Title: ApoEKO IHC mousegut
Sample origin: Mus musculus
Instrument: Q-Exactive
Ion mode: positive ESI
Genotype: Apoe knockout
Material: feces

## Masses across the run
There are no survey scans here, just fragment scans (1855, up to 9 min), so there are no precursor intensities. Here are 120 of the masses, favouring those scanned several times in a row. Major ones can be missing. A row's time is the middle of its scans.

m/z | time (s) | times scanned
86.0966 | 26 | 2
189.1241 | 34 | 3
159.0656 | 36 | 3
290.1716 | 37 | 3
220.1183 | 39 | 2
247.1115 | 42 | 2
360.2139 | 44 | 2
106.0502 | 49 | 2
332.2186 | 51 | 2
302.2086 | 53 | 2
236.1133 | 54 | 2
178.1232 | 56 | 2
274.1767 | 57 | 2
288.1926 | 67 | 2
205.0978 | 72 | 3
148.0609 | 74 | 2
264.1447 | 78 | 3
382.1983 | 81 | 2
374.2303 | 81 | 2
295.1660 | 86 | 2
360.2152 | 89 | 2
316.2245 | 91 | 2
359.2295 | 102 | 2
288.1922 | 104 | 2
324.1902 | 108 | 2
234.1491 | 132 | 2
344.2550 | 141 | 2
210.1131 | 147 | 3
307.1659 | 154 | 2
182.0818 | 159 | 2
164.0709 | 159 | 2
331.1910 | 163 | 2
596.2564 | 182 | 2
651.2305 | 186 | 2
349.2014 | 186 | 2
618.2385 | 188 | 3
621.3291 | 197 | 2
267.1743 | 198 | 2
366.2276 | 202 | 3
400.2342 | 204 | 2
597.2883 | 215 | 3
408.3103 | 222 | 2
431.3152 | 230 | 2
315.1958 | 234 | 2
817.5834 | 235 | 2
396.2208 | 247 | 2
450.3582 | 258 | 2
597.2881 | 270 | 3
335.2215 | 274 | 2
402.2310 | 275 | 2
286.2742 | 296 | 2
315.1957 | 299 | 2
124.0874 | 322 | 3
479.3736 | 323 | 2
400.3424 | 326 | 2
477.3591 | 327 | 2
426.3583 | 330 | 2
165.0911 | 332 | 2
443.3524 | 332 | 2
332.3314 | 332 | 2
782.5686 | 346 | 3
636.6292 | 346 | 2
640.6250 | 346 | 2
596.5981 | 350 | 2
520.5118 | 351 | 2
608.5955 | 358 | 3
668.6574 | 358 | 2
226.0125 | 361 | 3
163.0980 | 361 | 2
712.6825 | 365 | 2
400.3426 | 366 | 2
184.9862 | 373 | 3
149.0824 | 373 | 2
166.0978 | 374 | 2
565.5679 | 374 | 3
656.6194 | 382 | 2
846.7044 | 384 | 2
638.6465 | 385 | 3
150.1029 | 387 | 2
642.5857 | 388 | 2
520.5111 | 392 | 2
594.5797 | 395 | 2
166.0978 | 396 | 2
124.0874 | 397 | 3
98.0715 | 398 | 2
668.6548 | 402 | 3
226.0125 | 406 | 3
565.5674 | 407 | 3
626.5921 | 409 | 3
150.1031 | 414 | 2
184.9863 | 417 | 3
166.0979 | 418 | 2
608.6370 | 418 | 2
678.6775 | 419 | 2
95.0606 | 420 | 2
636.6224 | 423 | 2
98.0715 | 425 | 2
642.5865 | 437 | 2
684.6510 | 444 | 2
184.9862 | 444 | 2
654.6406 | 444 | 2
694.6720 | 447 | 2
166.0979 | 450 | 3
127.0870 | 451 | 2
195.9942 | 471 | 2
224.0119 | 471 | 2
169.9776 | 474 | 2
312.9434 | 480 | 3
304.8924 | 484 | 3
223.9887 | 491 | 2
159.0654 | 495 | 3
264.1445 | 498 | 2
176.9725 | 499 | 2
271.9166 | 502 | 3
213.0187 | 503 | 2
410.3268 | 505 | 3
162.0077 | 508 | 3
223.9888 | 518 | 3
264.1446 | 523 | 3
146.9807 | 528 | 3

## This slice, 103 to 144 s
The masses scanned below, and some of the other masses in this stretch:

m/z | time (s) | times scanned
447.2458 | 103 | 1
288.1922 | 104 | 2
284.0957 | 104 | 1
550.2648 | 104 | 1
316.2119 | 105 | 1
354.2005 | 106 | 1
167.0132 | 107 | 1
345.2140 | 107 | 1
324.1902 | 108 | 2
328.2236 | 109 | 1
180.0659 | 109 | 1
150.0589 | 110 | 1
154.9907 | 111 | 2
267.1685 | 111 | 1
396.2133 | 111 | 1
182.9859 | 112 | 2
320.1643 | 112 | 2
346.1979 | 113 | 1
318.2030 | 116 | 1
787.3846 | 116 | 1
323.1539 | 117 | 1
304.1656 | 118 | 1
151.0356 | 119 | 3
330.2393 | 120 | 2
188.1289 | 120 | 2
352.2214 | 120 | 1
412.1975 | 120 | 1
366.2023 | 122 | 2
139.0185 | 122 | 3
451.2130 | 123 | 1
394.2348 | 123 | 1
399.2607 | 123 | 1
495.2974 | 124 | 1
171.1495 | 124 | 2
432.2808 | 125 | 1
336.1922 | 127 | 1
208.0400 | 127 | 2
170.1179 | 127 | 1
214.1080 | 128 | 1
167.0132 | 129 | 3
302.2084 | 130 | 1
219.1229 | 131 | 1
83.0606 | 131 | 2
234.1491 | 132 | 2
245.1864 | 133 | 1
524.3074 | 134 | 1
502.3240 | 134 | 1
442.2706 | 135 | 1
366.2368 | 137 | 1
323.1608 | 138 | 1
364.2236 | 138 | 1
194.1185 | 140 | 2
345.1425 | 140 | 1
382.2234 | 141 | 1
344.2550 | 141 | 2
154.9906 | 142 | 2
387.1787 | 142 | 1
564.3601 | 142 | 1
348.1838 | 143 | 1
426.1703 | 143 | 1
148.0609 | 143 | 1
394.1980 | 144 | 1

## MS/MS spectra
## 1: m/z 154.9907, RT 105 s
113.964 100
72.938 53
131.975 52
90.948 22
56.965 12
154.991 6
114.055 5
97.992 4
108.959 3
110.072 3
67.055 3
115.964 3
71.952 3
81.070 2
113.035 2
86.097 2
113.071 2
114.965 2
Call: Reads as inorganic or metal-containing ion. Estimated probability 0.80.

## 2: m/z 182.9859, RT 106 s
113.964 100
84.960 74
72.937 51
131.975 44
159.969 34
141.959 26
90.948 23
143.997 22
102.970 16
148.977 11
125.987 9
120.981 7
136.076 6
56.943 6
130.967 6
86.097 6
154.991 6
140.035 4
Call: Reads as inorganic or metal-containing ion. Estimated probability 0.80.

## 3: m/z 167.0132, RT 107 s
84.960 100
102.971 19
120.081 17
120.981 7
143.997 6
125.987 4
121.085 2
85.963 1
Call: Likely calcium adduct ion: CaC5H7N2O2+. Estimated probability 0.86.

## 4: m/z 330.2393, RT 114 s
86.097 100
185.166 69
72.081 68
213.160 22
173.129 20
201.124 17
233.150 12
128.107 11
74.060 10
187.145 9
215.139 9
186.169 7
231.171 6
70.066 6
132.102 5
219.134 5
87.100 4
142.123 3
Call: Ion C16H32N3O4+, likely [M+H]+ of C16H31N3O4; structure open. Estimated probability 0.96.
Peak assignments: 233.150 C10H21N2O4+ (C6H11N lost); 231.171 C11H23N2O3+ (C5H9NO lost); 219.134 C9H19N2O4+; 215.139 C10H19N2O3+; 213.160 C11H21N2O2+; 201.124 C9H17N2O3+; 187.145 C9H19N2O2+; 185.166 C10H21N2O+; 173.129 C8H17N2O2+; 132.102 C6H14NO2+; 128.107 C7H14NO+; 86.097 C5H12N+; 74.060 C3H8NO+; 72.081 C4H10N+; 70.066 C4H8N+
Possible structures for C16H31N3O4 [M+H]+ (probability): 0.11 Leu-Val-Val, CC(C)CC(N)C(=O)NC(C(=O)NC(C(=O)O)C(C)C)C(C)C; 0.05 Ile-Val-Val, CCC(C)C(N)C(=O)NC(C(=O)NC(C(=O)O)C(C)C)C(C)C; 0.05 Val-Ile-Val, CCC(C)C(NC(=O)C(N)C(C)C)C(=O)NC(C(=O)O)C(C)C; 0.03 Val-Leu-Val, CC(C)CC(NC(=O)C(N)C(C)C)C(=O)NC(C(=O)O)C(C)C; 0.76 none of these

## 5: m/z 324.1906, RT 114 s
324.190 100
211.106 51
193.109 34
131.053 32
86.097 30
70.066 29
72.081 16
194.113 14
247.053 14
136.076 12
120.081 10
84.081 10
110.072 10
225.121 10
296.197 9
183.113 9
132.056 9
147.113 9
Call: Best ion formula, uncertain: C14H27N3NaO4+. This ion alone may not settle the call. Estimated probability 0.63.
Peak assignments: 324.190 precursor; 225.121 C9H18N2NaO3+ (C5H9NO lost); 211.106 C8H16N2NaO3+; 193.109 C11H15NO2+•; 183.113 C9H15N2O2+; 147.113 C6H15N2O2+; 136.076 C8H10NO+; 120.081 C8H10N+; 110.072 C5H8N3+; 86.097 C5H12N+; 84.081 C5H10N+; 72.081 C4H10N+; 70.066 C4H8N+

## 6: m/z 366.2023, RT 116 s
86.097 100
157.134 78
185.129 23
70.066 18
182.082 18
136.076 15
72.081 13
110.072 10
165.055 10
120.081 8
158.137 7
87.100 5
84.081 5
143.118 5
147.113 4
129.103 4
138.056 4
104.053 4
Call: Ion C18H28N3O5+, likely [M+H]+ of C18H27N3O5; structure open. Estimated probability 0.98.
Peak assignments: 185.129 C9H17N2O2+; 182.082 C9H12NO3+; 165.055 C9H9O3+; 157.134 C8H17N2O+; 147.113 C6H15N2O2+; 143.118 C7H15N2O+; 136.076 C8H10NO+; 120.081 C8H10N+; 110.072 C5H8N3+; 86.097 C5H12N+; 84.081 C5H10N+; 72.081 C4H10N+; 70.066 C4H8N+
Possible structures for C18H27N3O5 [M+H]+ (probability): 0.17 Ile-Ala-Tyr, CCC(C)C(N)C(=O)NC(C)C(=O)NC(Cc1ccc(O)cc1)C(=O)O; 0.10 Ala-Ile-Tyr, CCC(C)C(NC(=O)C(C)N)C(=O)NC(Cc1ccc(O)cc1)C(=O)O; 0.06 Leu-Ala-Tyr, CC(C)CC(N)C(=O)NC(C)C(=O)NC(Cc1ccc(O)cc1)C(=O)O; 0.67 none of these

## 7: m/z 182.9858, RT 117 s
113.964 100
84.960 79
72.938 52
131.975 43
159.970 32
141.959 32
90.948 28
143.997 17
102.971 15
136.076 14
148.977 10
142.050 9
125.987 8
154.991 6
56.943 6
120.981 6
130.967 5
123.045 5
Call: Reads as inorganic or metal-containing ion. Estimated probability 0.80.

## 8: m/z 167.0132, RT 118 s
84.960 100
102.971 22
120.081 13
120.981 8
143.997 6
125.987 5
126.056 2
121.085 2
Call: Likely calcium adduct ion: CaC5H7N2O2+. Estimated probability 0.86.

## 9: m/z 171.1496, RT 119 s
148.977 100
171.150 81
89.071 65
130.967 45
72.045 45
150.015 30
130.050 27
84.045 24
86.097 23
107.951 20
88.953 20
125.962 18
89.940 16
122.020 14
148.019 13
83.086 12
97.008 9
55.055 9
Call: Ion formula C9H19N2O+; adduct and structure open. Much of the strong signal is not assigned to this ion.

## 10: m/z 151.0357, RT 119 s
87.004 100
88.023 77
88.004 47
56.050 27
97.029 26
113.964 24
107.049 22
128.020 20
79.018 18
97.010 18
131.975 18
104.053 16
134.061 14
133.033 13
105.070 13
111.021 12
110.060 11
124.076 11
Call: Likely magnesium adduct ion: MgC5H7N2O2+. A better scan would help confirm this. Estimated probability 0.75.

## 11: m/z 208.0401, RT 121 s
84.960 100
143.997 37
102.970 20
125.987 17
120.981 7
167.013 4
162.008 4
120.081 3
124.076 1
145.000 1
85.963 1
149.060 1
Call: Likely calcium adduct ion: CaC7H10N3O2+. Estimated probability 0.80.

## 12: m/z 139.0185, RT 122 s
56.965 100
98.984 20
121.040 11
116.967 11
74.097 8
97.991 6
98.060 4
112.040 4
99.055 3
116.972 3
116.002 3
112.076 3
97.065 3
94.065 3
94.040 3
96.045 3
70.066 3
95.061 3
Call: Reads as inorganic or metal-containing ion. A better scan would help confirm this. Estimated probability 0.75.

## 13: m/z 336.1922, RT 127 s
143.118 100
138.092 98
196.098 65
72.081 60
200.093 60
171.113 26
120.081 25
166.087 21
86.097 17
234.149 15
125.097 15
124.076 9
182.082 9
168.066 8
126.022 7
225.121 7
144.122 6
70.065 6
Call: [M+H]+ of C17H25N3O4; a weak lead is Ala-Val-Phe, CC(N)C(=O)NC(C(=O)NC(Cc1ccccc1)C(=O)O)C(C)C or something close to it. Estimated probability 0.51.
Peak assignments: 234.149 C14H20NO2+; 200.093 C9H14NO4+; 196.098 C10H14NO3+; 182.082 C9H12NO3+; 171.113 C8H15N2O2+; 168.066 C8H10NO3+; 166.087 C9H12NO2+; 143.118 C7H15N2O+; 138.092 C8H12NO+; 125.097 C8H13O+; 124.076 C7H10NO+; 120.081 C8H10N+; 86.097 C5H12N+; 72.081 C4H10N+; 70.065 C4H8N+
Possible structures for C17H25N3O4 [M+H]+ (probability): 0.11 Ala-Val-Phe, CC(N)C(=O)NC(C(=O)NC(Cc1ccccc1)C(=O)O)C(C)C; 0.10 Gly-Leu-Phe, CC(C)CC(NC(=O)CN)C(=O)NC(Cc1ccccc1)C(=O)O; 0.79 none of these

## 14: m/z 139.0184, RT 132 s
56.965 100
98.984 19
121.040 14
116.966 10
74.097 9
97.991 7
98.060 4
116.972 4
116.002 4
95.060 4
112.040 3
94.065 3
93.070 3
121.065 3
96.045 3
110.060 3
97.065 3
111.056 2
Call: Reads as inorganic or metal-containing ion. A better scan would help confirm this. Estimated probability 0.78.

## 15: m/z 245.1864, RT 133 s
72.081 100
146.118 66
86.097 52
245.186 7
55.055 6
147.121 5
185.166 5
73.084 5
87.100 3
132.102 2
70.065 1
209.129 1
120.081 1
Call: Ion C12H25N2O3+, likely [M+H]+ of C12H24N2O3; structure open. Estimated probability 1.00. Likely class: Carboxylic acids and derivatives.
Peak assignments: 245.186 precursor; 185.166 C10H21N2O+ (C2H4O2 lost); 146.118 C7H16NO2+ (C5H9NO lost); 86.097 C5H12N+; 72.081 C4H10N+; 55.055 C4H7+

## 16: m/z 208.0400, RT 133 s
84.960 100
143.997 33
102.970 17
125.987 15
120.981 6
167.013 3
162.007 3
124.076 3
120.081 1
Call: Likely calcium adduct ion: CaC7H10N3O2+. Estimated probability 0.80.

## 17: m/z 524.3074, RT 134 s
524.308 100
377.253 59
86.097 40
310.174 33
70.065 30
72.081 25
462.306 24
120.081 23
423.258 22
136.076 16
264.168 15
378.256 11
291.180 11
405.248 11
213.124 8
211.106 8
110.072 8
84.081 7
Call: Ion C23H43N5NaO7+, likely [M+Na]+ of C23H43N5O7; structure open. This ion alone may not settle the call. Estimated probability 0.91.
Peak assignments: 524.308 precursor; 462.306 C22H41N5NaO4+ (CH2O3 lost); 423.258 C19H36N4NaO5+; 405.248 C19H34N4NaO4+; 377.253 C18H34N4NaO3+; 213.124 C10H17N2O3+; 211.106 C8H16N2NaO3+; 136.076 C8H10NO+; 120.081 C8H10N+; 110.072 C5H8N3+; 86.097 C5H12N+; 84.081 C5H10N+; 72.081 C4H10N+; 70.065 C4H8N+

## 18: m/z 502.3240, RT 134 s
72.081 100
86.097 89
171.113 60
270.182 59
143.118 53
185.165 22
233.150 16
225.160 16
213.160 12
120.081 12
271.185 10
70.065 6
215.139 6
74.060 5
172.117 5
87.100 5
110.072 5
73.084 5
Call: Appears at about the same time as scan 17, and together they fit one molecule, C23H43N5O7, as [M+Na]+ there and [M+H]+ here. That would make the ion C23H44N5O7+.
Peak assignments: 270.182 C13H24N3O3+; 233.150 C10H21N2O4+; 225.160 C12H21N2O2+; 215.139 C10H19N2O3+; 213.160 C11H21N2O2+; 185.165 C10H21N2O+; 171.113 C8H15N2O2+; 143.118 C7H15N2O+; 120.081 C8H10N+; 110.072 C5H8N3+; 86.097 C5H12N+; 74.060 C3H8NO+; 72.081 C4H10N+; 70.065 C4H8N+

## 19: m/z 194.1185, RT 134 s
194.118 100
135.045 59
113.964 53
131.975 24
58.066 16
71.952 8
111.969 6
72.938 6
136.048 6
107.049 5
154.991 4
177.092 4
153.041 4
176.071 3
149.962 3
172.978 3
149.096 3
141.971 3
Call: Ion C11H16NO2+, likely [M+H]+ of C11H15NO2; structure open.

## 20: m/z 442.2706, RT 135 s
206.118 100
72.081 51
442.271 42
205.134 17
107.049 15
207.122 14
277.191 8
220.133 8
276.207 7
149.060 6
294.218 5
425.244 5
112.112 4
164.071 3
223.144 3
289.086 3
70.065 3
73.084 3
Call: Ion C25H36N3O4+, likely [M+H]+ of C25H35N3O4; structure open. Estimated probability 0.96.
Peak assignments: 442.271 precursor; 425.244 C25H33N2O4+ (NH3 lost); 294.218 C16H28N3O2+; 277.191 C16H25N2O2+; 276.207 C16H26N3O+; 220.133 C13H18NO2+; 206.118 C12H16NO2+; 205.134 C12H17N2O+; 149.060 C9H9O2+; 112.112 C7H14N+; 107.049 C7H7O+; 72.081 C4H10N+
Possible structures for C25H35N3O4 [M+H]+ (probability): 0.17 NCCCCN(CCCNC(=O)CCc1ccc(O)cc1)C(=O)CCc1ccc(O)cc1 (in silico); 0.03 O=C(CCc1ccc(O)cc1)NCCCCNCCCNC(=O)CCc1ccc(O)cc1 (in silico); 0.80 none of these

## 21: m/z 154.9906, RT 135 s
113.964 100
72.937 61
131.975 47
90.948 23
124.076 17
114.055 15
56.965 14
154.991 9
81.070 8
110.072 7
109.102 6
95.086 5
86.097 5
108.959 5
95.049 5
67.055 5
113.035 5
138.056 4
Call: Reads as inorganic or metal-containing ion. Estimated probability 0.80.

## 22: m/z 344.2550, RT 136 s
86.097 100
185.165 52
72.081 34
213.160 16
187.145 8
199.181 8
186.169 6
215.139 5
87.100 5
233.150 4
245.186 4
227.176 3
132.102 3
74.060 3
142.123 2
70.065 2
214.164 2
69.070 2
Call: Ion C17H34N3O4+, likely [M+H]+ of C17H33N3O4; structure open. Estimated probability 0.99. Likely class: Polypeptides.
Peak assignments: 215.139 C10H19N2O3+; 213.160 C11H21N2O2+; 199.181 C11H23N2O+; 187.145 C9H19N2O2+; 185.165 C10H21N2O+; 86.097 C5H12N+; 72.081 C4H10N+
Possible structures for C17H33N3O4 [M+H]+ (probability): 0.06 Val-Ile-Ile, CCC(C)C(NC(=O)C(NC(=O)C(N)C(C)C)C(C)CC)C(=O)O; 0.04 Val-Ile-Leu, CCC(C)C(NC(=O)C(N)C(C)C)C(=O)NC(CC(C)C)C(=O)O; 0.03 Val-Leu-Ile, CCC(C)C(NC(=O)C(CC(C)C)NC(=O)C(N)C(C)C)C(=O)O; 0.87 none of these

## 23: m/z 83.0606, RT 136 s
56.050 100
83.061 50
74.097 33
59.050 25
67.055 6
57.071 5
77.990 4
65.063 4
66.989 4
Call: Tentatively Fomepizole, Cc1cn[nH]c1 (C4H6N2, [M+H]+). Estimated probability 0.61.
Peak assignments: 83.061 precursor; 56.050 C3H6N+ (HCN lost)
Possible structures for C4H6N2 [M+H]+ (probability): 0.61 Fomepizole, Cc1cn[nH]c1; 0.06 4-methylimidazole, Cc1cnc[nH]1; 0.33 none of these

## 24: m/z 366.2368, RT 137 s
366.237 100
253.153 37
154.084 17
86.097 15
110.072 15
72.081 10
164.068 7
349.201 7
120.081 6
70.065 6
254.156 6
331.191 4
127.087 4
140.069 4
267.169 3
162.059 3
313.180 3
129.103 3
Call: Appears at about the same time as scan 22, and the two masses fit one molecule, C17H33N3O4, as [M+H]+ there and [M+Na]+ here. The ion is then C17H33N3NaO4+.
Peak assignments: 366.237 precursor; 267.169 C12H24N2NaO3+ (C5H9NO lost); 253.153 C11H22N2NaO3+; 164.068 C7H11NNaO2+; 154.084 C6H13NNaO2+; 140.069 C5H11NNaO2+; 129.103 C6H13N2O+; 127.087 C6H11N2O+; 120.081 C8H10N+; 110.072 C5H8N3+; 86.097 C5H12N+; 72.081 C4H10N+; 70.065 C4H8N+

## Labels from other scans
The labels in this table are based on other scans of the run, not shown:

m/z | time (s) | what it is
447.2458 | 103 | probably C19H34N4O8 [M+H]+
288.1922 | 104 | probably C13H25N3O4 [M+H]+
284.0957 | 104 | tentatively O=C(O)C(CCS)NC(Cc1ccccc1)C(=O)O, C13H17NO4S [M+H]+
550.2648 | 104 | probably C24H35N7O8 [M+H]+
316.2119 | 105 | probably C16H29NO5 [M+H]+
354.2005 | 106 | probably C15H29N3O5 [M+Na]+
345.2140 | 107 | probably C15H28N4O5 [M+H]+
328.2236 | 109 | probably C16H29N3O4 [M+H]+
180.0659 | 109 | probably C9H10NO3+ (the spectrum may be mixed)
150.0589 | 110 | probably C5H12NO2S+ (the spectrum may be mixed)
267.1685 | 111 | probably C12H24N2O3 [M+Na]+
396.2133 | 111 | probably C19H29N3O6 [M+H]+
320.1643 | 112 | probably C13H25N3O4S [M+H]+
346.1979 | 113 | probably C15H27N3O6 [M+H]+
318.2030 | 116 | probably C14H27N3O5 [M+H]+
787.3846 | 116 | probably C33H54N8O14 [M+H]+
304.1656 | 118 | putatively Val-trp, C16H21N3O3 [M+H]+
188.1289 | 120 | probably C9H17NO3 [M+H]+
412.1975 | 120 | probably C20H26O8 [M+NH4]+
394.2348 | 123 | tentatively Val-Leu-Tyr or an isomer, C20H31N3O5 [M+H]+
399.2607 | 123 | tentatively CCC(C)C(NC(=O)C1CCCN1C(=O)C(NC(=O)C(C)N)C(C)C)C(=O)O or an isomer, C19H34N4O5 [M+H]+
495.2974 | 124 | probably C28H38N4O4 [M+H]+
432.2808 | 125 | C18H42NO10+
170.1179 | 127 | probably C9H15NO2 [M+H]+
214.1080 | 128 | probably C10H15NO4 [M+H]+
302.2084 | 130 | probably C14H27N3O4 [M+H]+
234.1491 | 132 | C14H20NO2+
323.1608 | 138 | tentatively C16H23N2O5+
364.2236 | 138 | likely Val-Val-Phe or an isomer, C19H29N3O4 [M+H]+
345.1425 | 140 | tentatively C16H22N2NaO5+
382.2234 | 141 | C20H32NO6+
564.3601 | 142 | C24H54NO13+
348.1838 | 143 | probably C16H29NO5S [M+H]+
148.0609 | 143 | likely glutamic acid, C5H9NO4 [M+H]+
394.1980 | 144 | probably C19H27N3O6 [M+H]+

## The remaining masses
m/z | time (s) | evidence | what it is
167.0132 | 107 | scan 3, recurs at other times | probably a calcium adduct ion (perhaps background, or a peak's tail)
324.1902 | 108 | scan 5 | tentatively C14H27N3NaO4+
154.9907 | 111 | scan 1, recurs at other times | probably an inorganic or metal-containing ion (perhaps background, or a peak's tail)
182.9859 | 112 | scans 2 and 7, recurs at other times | probably an inorganic or metal-containing ion (perhaps background, or a peak's tail)
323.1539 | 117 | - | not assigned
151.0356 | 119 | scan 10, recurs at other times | probably a magnesium adduct ion (perhaps background, or a peak's tail)
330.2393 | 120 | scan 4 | probably C16H31N3O4 [M+H]+
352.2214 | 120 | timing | probably [M+Na]+ of the molecule that gives 330.2393 (C16H31N3O4)
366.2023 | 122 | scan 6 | probably C18H27N3O5 [M+H]+
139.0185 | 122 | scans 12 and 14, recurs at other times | probably an inorganic or metal-containing ion (perhaps background, or a peak's tail)
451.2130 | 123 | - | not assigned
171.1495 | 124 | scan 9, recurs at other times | probably C9H19N2O+ (the spectrum may be mixed) (perhaps background, or a peak's tail)
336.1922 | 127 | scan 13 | tentatively Ala-Val-Phe or an isomer, C17H25N3O4 [M+H]+
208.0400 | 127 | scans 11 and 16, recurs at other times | probably a calcium adduct ion (perhaps background, or a peak's tail)
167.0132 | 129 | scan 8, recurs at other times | probably a calcium adduct ion (perhaps background, or a peak's tail)
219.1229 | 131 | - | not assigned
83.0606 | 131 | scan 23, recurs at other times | tentatively Fomepizole, C4H6N2 [M+H]+ (perhaps background, or a peak's tail)
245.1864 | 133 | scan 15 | probably C12H24N2O3 [M+H]+
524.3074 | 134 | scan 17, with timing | probably [M+Na]+ of the molecule that gives 502.3240 (C23H43N5O7)
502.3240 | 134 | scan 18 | probably C23H43N5O7 [M+H]+
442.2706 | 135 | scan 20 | probably C25H35N3O4 [M+H]+
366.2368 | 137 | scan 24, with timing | probably [M+Na]+ of the molecule that gives 344.2550 (C17H33N3O4)
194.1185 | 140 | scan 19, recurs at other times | probably C11H15NO2 [M+H]+ (perhaps background, or a peak's tail)
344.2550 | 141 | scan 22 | probably C17H33N3O4 [M+H]+
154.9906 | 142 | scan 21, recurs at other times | probably an inorganic or metal-containing ion (perhaps background, or a peak's tail)
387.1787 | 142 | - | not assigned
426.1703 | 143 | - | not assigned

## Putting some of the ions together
- At 120 s, 2 masses probably come from one molecule, C16H31N3O4: 330.2393 [M+H]+ and 352.2214 [M+Na]+.
- At 134 s, 2 masses probably come from one molecule, C23H43N5O7: 502.3240 [M+H]+ and 524.3074 [M+Na]+.
- At 141 s, 2 masses probably come from one molecule, C17H33N3O4: 344.2550 [M+H]+ and 366.2368 [M+Na]+.